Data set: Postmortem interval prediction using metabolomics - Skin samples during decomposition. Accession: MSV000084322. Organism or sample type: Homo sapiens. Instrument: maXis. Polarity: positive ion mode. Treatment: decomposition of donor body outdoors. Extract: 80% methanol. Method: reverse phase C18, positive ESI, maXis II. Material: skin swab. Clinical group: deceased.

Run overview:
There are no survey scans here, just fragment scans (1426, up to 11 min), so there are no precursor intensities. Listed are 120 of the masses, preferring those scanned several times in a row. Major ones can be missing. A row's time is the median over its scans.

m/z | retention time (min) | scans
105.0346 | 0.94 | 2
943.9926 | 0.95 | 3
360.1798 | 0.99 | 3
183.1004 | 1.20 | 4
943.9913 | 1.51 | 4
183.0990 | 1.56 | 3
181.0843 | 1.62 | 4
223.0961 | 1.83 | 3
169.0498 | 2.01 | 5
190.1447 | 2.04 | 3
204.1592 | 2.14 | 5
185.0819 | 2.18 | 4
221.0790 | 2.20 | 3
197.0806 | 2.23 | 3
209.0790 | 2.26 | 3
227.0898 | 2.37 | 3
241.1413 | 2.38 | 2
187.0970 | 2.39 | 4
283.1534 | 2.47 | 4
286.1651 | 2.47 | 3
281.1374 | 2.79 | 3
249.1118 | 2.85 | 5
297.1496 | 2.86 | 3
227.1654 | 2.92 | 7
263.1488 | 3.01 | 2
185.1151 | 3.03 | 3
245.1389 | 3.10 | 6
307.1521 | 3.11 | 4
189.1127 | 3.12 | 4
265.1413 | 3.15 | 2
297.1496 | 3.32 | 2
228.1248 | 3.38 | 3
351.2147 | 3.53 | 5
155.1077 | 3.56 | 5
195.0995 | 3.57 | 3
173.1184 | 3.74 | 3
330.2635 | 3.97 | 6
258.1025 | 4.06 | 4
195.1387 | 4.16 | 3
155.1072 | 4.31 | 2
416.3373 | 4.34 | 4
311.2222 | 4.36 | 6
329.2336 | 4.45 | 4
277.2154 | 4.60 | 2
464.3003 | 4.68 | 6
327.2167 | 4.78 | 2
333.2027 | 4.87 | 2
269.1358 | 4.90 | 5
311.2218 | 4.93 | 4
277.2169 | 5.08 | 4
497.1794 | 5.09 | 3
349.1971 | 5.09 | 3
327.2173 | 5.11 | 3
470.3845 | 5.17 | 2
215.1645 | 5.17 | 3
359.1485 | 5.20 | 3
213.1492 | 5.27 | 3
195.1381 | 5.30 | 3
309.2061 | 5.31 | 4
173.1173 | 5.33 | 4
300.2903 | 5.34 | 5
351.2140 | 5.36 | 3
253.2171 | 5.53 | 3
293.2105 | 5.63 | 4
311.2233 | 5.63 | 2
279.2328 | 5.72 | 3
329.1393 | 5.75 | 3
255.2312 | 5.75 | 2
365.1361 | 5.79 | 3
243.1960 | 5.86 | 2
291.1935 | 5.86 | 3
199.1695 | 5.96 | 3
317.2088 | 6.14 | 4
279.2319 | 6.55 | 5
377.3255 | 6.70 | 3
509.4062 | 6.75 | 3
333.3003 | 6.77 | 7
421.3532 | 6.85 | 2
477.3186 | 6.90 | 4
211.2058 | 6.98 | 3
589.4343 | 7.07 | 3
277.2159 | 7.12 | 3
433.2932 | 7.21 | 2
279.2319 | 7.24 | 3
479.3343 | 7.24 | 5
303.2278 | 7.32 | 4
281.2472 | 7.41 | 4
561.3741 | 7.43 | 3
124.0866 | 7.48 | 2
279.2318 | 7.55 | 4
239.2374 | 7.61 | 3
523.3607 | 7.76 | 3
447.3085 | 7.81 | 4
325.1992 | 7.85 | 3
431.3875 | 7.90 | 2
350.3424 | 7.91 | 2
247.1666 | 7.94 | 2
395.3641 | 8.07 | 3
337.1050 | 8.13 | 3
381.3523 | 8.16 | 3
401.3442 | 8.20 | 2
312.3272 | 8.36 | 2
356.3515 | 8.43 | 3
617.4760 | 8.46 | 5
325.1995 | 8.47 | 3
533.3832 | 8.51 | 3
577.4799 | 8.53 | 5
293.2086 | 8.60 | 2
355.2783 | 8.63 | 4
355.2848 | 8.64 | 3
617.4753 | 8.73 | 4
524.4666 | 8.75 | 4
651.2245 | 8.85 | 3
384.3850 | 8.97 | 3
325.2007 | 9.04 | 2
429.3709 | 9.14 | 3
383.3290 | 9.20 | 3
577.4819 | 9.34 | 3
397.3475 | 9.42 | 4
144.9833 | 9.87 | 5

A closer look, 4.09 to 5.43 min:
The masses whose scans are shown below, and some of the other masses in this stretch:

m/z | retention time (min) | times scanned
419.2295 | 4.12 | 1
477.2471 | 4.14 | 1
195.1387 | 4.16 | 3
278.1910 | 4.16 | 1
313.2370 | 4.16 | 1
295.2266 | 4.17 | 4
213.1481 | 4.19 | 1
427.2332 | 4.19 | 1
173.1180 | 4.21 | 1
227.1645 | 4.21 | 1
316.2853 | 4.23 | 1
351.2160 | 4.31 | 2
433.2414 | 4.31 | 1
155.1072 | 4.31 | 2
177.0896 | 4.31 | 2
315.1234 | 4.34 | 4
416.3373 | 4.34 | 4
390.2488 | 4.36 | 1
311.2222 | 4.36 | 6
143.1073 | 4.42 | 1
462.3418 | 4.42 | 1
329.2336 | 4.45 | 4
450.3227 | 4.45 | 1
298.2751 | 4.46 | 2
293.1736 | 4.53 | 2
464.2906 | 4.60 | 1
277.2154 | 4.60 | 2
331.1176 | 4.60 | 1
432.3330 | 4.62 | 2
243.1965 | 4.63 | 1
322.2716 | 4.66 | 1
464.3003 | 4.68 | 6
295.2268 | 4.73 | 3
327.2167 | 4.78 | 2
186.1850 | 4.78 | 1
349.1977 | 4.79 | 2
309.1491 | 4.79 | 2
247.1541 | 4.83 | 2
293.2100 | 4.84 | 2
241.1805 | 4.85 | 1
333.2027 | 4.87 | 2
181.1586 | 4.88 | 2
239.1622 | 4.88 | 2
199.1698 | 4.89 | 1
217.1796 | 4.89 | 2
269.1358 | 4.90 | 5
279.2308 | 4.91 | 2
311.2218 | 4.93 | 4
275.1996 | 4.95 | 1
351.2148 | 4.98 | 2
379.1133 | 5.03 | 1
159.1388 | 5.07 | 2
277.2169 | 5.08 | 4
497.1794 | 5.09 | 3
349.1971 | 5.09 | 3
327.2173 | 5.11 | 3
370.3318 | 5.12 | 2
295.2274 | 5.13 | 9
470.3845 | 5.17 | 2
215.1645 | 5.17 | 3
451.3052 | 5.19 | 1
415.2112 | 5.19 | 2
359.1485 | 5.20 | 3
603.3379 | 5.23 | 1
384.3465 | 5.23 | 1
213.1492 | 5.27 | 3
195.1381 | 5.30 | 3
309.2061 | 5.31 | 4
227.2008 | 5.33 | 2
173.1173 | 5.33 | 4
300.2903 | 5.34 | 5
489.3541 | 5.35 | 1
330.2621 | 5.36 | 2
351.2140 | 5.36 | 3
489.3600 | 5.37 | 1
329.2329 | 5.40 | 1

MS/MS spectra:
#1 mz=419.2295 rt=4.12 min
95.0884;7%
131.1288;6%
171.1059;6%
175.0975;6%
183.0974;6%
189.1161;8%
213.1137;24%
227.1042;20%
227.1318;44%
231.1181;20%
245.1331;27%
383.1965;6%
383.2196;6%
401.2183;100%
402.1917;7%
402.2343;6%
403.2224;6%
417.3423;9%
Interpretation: Best ion formula, uncertain: C20H35O9+.
Peaks: 175.0975: C8H15O4+; 213.1137: C11H17O4+; 401.2183: C20H33O8+ (H2O lost)

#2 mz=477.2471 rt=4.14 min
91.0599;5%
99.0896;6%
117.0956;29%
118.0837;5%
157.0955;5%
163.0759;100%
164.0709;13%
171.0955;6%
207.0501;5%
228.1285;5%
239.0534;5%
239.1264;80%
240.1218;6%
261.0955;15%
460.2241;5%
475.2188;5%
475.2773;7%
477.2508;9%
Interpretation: C26H37O8+; most likely C13H18O4 as [2M+H]+. No structure assigned. Class: Benzene and substituted derivatives. Another ion of the same compound would help confirm this.
Peaks: 163.0759: C10H11O2+; 207.0501: C7H11O7+; 239.0534: C11H11O6+; 239.1264: C13H19O4+; 261.0955: C11H17O7+; 477.2508: C26H37O8+ precursor

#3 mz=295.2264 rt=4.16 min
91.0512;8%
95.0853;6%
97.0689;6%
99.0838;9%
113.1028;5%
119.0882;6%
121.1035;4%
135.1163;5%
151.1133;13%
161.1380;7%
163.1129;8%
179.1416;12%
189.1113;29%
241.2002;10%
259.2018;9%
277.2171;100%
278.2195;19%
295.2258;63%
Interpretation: C18H31O3+; most likely C18H30O3 as [M+H]+. No structure assigned. Class: Fatty Acyls.
Peaks: 95.0853: C7H11+; 135.1163: C10H15+ (C8H16O3 lost); 151.1133: C10H15O+ (C8H16O2 lost); 163.1129: C11H15O+ (C7H16O2 lost); 179.1416: C12H19O+ (C6H12O2 lost); 277.2171: C18H29O2+ (H2O lost); 295.2258: C18H31O3+ precursor

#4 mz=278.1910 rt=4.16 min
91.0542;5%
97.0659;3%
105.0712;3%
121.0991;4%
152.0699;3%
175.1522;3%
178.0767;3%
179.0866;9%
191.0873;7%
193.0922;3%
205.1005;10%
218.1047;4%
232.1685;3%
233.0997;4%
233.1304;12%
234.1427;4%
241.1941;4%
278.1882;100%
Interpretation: Composition C20H24N+; not identified further.

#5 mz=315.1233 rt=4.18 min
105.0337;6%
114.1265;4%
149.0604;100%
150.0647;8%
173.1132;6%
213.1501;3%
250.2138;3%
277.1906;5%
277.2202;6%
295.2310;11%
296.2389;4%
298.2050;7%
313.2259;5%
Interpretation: Tentatively Diethylene glycol dibenzoate, O=C(OCCOCCOC(=O)c1ccccc1)c1ccccc1 or a related isomer (C18H18O5, [M+H]+).
Possible structures for C18H18O5 [M+H]+ (probability): 0.43 Diethylene glycol dibenzoate, O=C(OCCOCCOC(=O)c1ccccc1)c1ccccc1; 0.57 none of these
Peaks: 105.0337: C7H5O+; 149.0604: C9H9O2+ (C9H10O3 lost)

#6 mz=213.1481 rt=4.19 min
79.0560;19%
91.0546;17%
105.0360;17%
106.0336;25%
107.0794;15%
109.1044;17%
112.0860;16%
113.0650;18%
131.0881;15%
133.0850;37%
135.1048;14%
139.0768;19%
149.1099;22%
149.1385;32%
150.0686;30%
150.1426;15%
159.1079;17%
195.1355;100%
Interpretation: Best ion formula, uncertain: C12H21O3+.

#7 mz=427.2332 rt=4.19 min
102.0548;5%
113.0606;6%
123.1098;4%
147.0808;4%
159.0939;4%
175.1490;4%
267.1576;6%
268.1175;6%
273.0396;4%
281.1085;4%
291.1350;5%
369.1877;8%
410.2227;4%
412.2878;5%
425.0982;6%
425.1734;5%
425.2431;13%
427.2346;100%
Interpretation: Best ion formula, uncertain: C20H36NaO8+. Another ion of the same compound would help confirm this.

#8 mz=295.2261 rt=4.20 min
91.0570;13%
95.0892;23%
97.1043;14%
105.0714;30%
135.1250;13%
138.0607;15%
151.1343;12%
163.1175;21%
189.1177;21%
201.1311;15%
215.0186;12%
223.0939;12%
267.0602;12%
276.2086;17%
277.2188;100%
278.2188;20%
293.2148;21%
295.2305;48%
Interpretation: Best ion formula, uncertain: C18H31O3+. Some main peaks are unassigned, so the spectrum may be mixed.

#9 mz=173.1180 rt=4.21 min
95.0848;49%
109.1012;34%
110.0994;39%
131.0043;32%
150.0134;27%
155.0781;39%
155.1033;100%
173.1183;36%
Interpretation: Composition C9H17O3+; not identified further. This scan alone may not settle the call.

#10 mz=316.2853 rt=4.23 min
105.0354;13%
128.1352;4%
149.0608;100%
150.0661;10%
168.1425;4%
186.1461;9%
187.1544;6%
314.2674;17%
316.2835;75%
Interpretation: Best ion formula, uncertain: C18H38NO3+. This scan alone may not settle the call.

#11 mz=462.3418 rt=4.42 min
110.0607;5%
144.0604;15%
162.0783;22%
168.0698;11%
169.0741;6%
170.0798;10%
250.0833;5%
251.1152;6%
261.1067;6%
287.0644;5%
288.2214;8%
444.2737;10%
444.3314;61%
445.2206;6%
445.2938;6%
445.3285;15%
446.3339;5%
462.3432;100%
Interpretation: Best ion formula, uncertain: C24H48NO7+.

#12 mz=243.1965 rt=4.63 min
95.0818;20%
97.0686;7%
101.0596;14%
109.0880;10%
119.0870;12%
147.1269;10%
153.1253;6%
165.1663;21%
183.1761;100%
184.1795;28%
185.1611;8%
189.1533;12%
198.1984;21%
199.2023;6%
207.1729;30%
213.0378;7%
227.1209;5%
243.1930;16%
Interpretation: Precursor loses C2H4O2 to 183.1761. Formula candidates: C14H27O3+, score 0.32. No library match.

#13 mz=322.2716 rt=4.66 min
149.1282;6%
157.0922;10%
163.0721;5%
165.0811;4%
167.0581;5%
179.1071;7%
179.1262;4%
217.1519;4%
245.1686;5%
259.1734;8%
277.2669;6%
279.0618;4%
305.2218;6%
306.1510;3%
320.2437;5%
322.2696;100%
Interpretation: Best ion formula, uncertain: C18H37NNaO2+. Another ion of the same compound would help confirm this.

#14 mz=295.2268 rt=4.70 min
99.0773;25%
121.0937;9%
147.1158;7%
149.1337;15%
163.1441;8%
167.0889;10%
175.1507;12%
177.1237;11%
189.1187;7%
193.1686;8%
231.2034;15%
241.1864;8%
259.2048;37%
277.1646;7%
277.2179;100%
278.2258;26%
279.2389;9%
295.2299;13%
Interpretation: Composition C18H31O3+; not identified further.
Peaks: 147.1158: C11H15+ (C7H16O3 lost); 149.1337: C11H17+ (C7H14O3 lost); 259.2048: C18H27O+ (2 H2O lost); 277.2179: C18H29O2+ (H2O lost); 295.2299: C18H31O3+ precursor

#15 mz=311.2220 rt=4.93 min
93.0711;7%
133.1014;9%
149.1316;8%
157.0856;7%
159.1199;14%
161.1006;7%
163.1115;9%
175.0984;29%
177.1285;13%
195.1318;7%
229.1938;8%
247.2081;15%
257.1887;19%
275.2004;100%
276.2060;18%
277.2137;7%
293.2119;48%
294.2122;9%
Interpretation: Composition C18H31O4+; not identified further.
Peaks: 93.0711: C7H9+; 133.1014: C10H13+ (C8H18O4 lost); 149.1316: C11H17+ (C7H14O4 lost); 157.0856: C8H13O3+ (C10H18O lost); 163.1115: C11H15O+ (C7H16O3 lost); 175.0984: C8H15O4+ (C10H16 lost); 177.1285: C12H17O+ (C6H14O3 lost); 229.1938: C17H25+; 247.2081: C17H27O+ (CH2O2 + H2O lost); 257.1887: C18H25O+ (3 H2O lost); 275.2004: C18H27O2+ (2 H2O lost); 293.2119: C18H29O3+ (H2O lost)

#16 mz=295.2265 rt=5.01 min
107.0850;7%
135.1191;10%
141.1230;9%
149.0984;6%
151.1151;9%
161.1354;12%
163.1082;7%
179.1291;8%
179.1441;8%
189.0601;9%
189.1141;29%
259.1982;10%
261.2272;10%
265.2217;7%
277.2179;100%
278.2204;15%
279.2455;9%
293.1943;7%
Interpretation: Composition C18H31O3+; not identified further. Class: Fatty Acyls.
Peaks: 107.0850: C8H11+ (C10H20O3 lost); 179.1441: C12H19O+ (C6H12O2 lost); 277.2179: C18H29O2+ (H2O lost)

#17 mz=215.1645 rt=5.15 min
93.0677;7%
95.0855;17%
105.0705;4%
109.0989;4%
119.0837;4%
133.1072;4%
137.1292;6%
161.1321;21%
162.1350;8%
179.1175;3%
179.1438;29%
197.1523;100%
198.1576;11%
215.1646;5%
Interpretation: C12H23O3+; most likely C12H22O3 as [M+H]+. No structure assigned.
Peaks: 95.0855: C7H11+ (C5H12O3 lost); 161.1321: C12H17+ (3 H2O lost); 179.1438: C12H19O+ (2 H2O lost); 197.1523: C12H21O2+ (H2O lost); 215.1646: C12H23O3+ precursor

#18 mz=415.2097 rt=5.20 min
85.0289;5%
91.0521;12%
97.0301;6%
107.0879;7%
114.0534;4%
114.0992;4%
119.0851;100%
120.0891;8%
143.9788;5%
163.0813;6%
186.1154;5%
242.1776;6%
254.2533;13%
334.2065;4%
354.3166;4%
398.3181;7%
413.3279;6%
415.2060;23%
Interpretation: Best ion formula, uncertain: C24H31O6+.
Peaks: 85.0289: C4H5O2+; 97.0301: C5H5O2+; 119.0851: C9H11+

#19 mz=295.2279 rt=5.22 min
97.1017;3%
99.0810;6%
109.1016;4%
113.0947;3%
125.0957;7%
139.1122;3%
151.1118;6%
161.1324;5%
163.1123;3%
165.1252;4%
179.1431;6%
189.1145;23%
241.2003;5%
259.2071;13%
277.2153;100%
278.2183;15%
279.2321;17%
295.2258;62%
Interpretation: C18H31O3+; most likely C18H30O3 as [M+H]+. No structure assigned.
Peaks: 99.0810: C6H11O+ (C12H20O2 lost); 109.1016: C8H13+ (C10H18O3 lost); 125.0957: C8H13O+ (C10H18O2 lost); 151.1118: C10H15O+ (C8H16O2 lost); 161.1324: C12H17+ (C6H14O3 lost); 179.1431: C12H19O+ (C6H12O2 lost); 259.2071: C18H27O+ (2 H2O lost); 277.2153: C18H29O2+ (H2O lost); 295.2258: C18H31O3+ precursor

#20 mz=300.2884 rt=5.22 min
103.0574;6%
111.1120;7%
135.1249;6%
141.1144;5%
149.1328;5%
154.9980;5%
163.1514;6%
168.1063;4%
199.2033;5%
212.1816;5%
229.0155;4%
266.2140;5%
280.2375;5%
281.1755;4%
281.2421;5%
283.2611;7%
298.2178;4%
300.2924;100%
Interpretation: Composition C18H38NO2+; not identified further.

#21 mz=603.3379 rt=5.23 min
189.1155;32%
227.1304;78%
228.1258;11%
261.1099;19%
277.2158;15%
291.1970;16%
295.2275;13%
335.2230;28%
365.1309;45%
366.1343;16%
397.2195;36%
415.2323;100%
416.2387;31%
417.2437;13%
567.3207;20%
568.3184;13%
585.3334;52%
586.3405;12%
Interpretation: Best ion formula, uncertain: C30H51O12+.
Peaks: 227.1304: C12H19O4+; 261.1099: C15H17O4+; 277.2158: C18H29O2+; 291.1970: C18H27O3+; 295.2275: C18H31O3+; 335.2230: C20H31O4+; 397.2195: C21H33O7+; 415.2323: C21H35O8+ (C9H16O4 lost); 567.3207: C30H47O10+ (2 H2O lost); 585.3334: C30H49O11+ (H2O lost)

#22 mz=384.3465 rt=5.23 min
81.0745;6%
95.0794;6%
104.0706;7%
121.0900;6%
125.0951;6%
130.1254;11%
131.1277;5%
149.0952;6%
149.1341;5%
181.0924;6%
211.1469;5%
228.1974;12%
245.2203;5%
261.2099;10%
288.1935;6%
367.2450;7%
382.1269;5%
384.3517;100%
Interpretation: Best ion formula, uncertain: C23H46NO3+. This scan alone may not settle the call.

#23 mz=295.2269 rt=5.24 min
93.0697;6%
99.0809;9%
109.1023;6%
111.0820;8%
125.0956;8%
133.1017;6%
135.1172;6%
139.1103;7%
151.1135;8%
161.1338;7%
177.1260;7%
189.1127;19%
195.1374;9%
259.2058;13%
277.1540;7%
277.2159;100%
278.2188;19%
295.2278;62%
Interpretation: Composition C18H31O3+; not identified further.
Peaks: 93.0697: C7H9+; 99.0809: C6H11O+ (C12H20O2 lost); 109.1023: C8H13+ (C10H18O3 lost); 111.0820: C7H11O+ (C11H20O2 lost); 125.0956: C8H13O+ (C10H18O2 lost); 133.1017: C10H13+ (C8H18O3 lost); 135.1172: C10H15+ (C8H16O3 lost); 139.1103: C9H15O+ (C9H16O2 lost); 151.1135: C10H15O+ (C8H16O2 lost); 161.1338: C12H17+ (C6H14O3 lost); 177.1260: C12H17O+ (C6H14O2 lost); 195.1374: C12H19O2+ (C6H12O lost); 259.2058: C18H27O+ (2 H2O lost); 277.2159: C18H29O2+ (H2O lost); 295.2278: C18H31O3+ precursor

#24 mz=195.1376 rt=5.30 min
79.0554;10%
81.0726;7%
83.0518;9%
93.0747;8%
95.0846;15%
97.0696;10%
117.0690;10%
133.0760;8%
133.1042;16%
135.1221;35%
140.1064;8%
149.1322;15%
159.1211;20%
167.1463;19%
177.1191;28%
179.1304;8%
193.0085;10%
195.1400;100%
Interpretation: Composition C12H19O2+; not identified further.

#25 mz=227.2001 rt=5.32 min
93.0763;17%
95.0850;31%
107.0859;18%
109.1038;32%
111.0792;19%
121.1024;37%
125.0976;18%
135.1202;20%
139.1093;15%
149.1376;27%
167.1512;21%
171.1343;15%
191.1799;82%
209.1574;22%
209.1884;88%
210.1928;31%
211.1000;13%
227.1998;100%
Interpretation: Composition C14H27O2+; not identified further.

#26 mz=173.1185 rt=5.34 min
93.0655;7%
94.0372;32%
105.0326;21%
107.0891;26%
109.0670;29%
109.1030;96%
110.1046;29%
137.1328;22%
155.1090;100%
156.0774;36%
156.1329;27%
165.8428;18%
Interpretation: Precursor loses H2O to 155.1090, CH2O2 + H2O to 109.1030. Fragments with one fitting formula: 109.1030 C8H13+. No confident formula. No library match.

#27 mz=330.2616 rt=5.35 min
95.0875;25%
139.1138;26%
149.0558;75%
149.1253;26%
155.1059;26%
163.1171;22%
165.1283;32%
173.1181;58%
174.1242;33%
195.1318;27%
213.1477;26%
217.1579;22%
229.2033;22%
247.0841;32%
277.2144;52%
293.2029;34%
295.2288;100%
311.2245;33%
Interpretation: Best ion formula, uncertain: C18H36NO4+.
Peaks: 155.1059: C9H15O2+ (C9H21NO2 lost); 165.1283: C11H17O+; 173.1181: C9H17O3+ (C9H19NO lost); 213.1477: C12H21O3+ (C6H15NO lost); 217.1579: C15H21O+; 277.2144: C18H29O2+ (2 H2O + NH3 lost); 295.2288: C18H31O3+ (H2O + NH3 lost)

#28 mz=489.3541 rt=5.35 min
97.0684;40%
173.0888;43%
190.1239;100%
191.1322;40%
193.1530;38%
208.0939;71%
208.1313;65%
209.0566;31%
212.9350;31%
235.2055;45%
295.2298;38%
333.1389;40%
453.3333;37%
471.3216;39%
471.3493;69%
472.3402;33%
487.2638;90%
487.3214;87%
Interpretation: Best ion formula, uncertain: C30H49O5+. This scan alone may not settle the call. Some main peaks are unassigned, so the spectrum may be mixed.

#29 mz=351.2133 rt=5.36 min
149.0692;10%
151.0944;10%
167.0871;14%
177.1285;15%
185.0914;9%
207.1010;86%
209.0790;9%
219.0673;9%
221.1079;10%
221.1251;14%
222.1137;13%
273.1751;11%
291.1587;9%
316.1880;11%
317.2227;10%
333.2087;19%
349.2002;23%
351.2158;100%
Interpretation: Best ion formula, uncertain: C20H31O5+. This scan alone may not settle the call.

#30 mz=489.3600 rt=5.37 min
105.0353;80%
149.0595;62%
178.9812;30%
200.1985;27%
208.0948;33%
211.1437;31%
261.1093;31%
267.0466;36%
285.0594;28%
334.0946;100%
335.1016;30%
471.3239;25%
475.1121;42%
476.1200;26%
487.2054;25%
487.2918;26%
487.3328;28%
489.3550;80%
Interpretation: Best ion formula, uncertain: C30H49O5+. This scan alone may not settle the call. Some main peaks are unassigned, so the spectrum may be mixed.

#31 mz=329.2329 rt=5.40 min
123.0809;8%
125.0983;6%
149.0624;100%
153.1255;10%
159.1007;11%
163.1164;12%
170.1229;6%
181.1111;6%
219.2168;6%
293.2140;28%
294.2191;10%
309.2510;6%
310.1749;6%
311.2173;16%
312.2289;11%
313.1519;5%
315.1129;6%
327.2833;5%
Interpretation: Best ion formula, uncertain: C18H33O5+. This scan alone may not settle the call. Some main peaks are unassigned, so the spectrum may be mixed.

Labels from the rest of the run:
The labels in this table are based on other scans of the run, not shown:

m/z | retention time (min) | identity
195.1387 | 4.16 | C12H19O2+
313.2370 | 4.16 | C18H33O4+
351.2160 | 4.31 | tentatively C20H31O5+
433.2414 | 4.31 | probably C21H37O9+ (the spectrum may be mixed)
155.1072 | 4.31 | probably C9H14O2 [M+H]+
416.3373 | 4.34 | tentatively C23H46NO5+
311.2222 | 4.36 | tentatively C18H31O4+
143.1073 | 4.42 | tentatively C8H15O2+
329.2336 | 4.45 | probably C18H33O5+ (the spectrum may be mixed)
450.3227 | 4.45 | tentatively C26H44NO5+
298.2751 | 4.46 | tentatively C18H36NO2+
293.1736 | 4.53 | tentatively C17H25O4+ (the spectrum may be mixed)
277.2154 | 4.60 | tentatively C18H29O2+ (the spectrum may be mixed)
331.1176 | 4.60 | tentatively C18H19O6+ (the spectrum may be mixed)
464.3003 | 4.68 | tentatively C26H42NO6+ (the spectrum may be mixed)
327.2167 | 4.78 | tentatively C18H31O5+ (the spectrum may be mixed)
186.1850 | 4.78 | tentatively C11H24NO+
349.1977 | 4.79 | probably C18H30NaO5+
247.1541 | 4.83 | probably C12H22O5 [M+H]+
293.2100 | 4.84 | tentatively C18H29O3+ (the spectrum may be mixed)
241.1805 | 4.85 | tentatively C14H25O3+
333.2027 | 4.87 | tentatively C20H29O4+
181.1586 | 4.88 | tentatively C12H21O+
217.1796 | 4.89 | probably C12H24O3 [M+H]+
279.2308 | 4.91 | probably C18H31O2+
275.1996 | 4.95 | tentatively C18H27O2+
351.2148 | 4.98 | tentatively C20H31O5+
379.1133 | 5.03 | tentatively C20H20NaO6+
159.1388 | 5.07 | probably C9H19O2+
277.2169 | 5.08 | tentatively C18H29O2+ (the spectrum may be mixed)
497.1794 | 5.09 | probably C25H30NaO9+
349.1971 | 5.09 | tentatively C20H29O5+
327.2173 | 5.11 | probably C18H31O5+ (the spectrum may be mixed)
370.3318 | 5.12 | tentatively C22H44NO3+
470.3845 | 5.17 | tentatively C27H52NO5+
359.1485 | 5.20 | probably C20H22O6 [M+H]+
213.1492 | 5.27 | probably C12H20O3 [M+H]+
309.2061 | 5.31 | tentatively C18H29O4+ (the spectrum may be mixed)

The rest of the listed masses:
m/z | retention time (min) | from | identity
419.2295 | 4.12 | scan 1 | tentatively C20H35O9+
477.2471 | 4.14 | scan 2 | probably C13H18O4 [2M+H]+
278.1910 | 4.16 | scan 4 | probably C20H24N+
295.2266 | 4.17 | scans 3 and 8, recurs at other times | probably C18H30O3 [M+H]+ (perhaps background, or a peak's tail)
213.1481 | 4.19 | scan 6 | tentatively C12H21O3+
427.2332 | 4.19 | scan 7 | tentatively C20H36NaO8+
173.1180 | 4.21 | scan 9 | probably C9H17O3+
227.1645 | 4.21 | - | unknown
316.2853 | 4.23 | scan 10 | tentatively C18H38NO3+
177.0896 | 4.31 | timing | probably [M+Na]+ of the molecule that gives 155.1072 (C9H14O2)
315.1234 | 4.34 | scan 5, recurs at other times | tentatively Diethylene glycol dibenzoate or an isomer, C18H18O5 [M+H]+, usually a lab contaminant (perhaps background, or a peak's tail)
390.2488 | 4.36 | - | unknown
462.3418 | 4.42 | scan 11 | tentatively C24H48NO7+
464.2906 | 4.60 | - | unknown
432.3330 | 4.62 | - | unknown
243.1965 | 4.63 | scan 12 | unknown
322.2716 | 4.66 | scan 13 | tentatively C18H37NNaO2+
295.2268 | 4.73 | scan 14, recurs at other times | C18H31O3+ (perhaps background, or a peak's tail)
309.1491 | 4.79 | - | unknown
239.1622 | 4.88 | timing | probably [M+Na]+ of the molecule that gives 217.1796 (C12H24O3)
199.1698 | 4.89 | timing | probably [M+H-H2O]+ of the molecule that gives 217.1796 (C12H24O3)
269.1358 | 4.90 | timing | probably [M+Na]+ of the molecule that gives 247.1541 (C12H22O5)
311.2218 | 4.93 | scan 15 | C18H31O4+
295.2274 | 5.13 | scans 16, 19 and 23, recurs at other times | probably C18H30O3 [M+H]+ (perhaps background, or a peak's tail)
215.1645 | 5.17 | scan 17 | probably C12H22O3 [M+H]+
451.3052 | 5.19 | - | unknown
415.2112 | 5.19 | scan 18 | tentatively C24H31O6+
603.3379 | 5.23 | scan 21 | tentatively C30H51O12+
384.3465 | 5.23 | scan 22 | tentatively C23H46NO3+
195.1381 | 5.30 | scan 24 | probably C12H19O2+
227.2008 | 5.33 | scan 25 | probably C14H27O2+
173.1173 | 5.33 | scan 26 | unknown
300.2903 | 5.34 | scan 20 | probably C18H38NO2+
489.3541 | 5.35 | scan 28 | tentatively C30H49O5+ (the spectrum may be mixed)
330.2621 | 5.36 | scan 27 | tentatively C18H36NO4+
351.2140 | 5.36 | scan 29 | tentatively C20H31O5+
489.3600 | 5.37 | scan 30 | tentatively C30H49O5+ (the spectrum may be mixed)
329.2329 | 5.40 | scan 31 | tentatively C18H33O5+ (the spectrum may be mixed)

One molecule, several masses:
- At 4.31 min, 2 masses probably come from one molecule, C9H14O2: 155.1072 [M+H]+ and 177.0896 [M+Na]+.
- At 4.83 min, 2 masses probably come from one molecule, C12H22O5: 247.1541 [M+H]+ and 269.1358 [M+Na]+.
- At 4.89 min, 3 masses probably come from one molecule, C12H24O3: 217.1796 [M+H]+, 239.1622 [M+Na]+ and 199.1698 [M+H-H2O]+.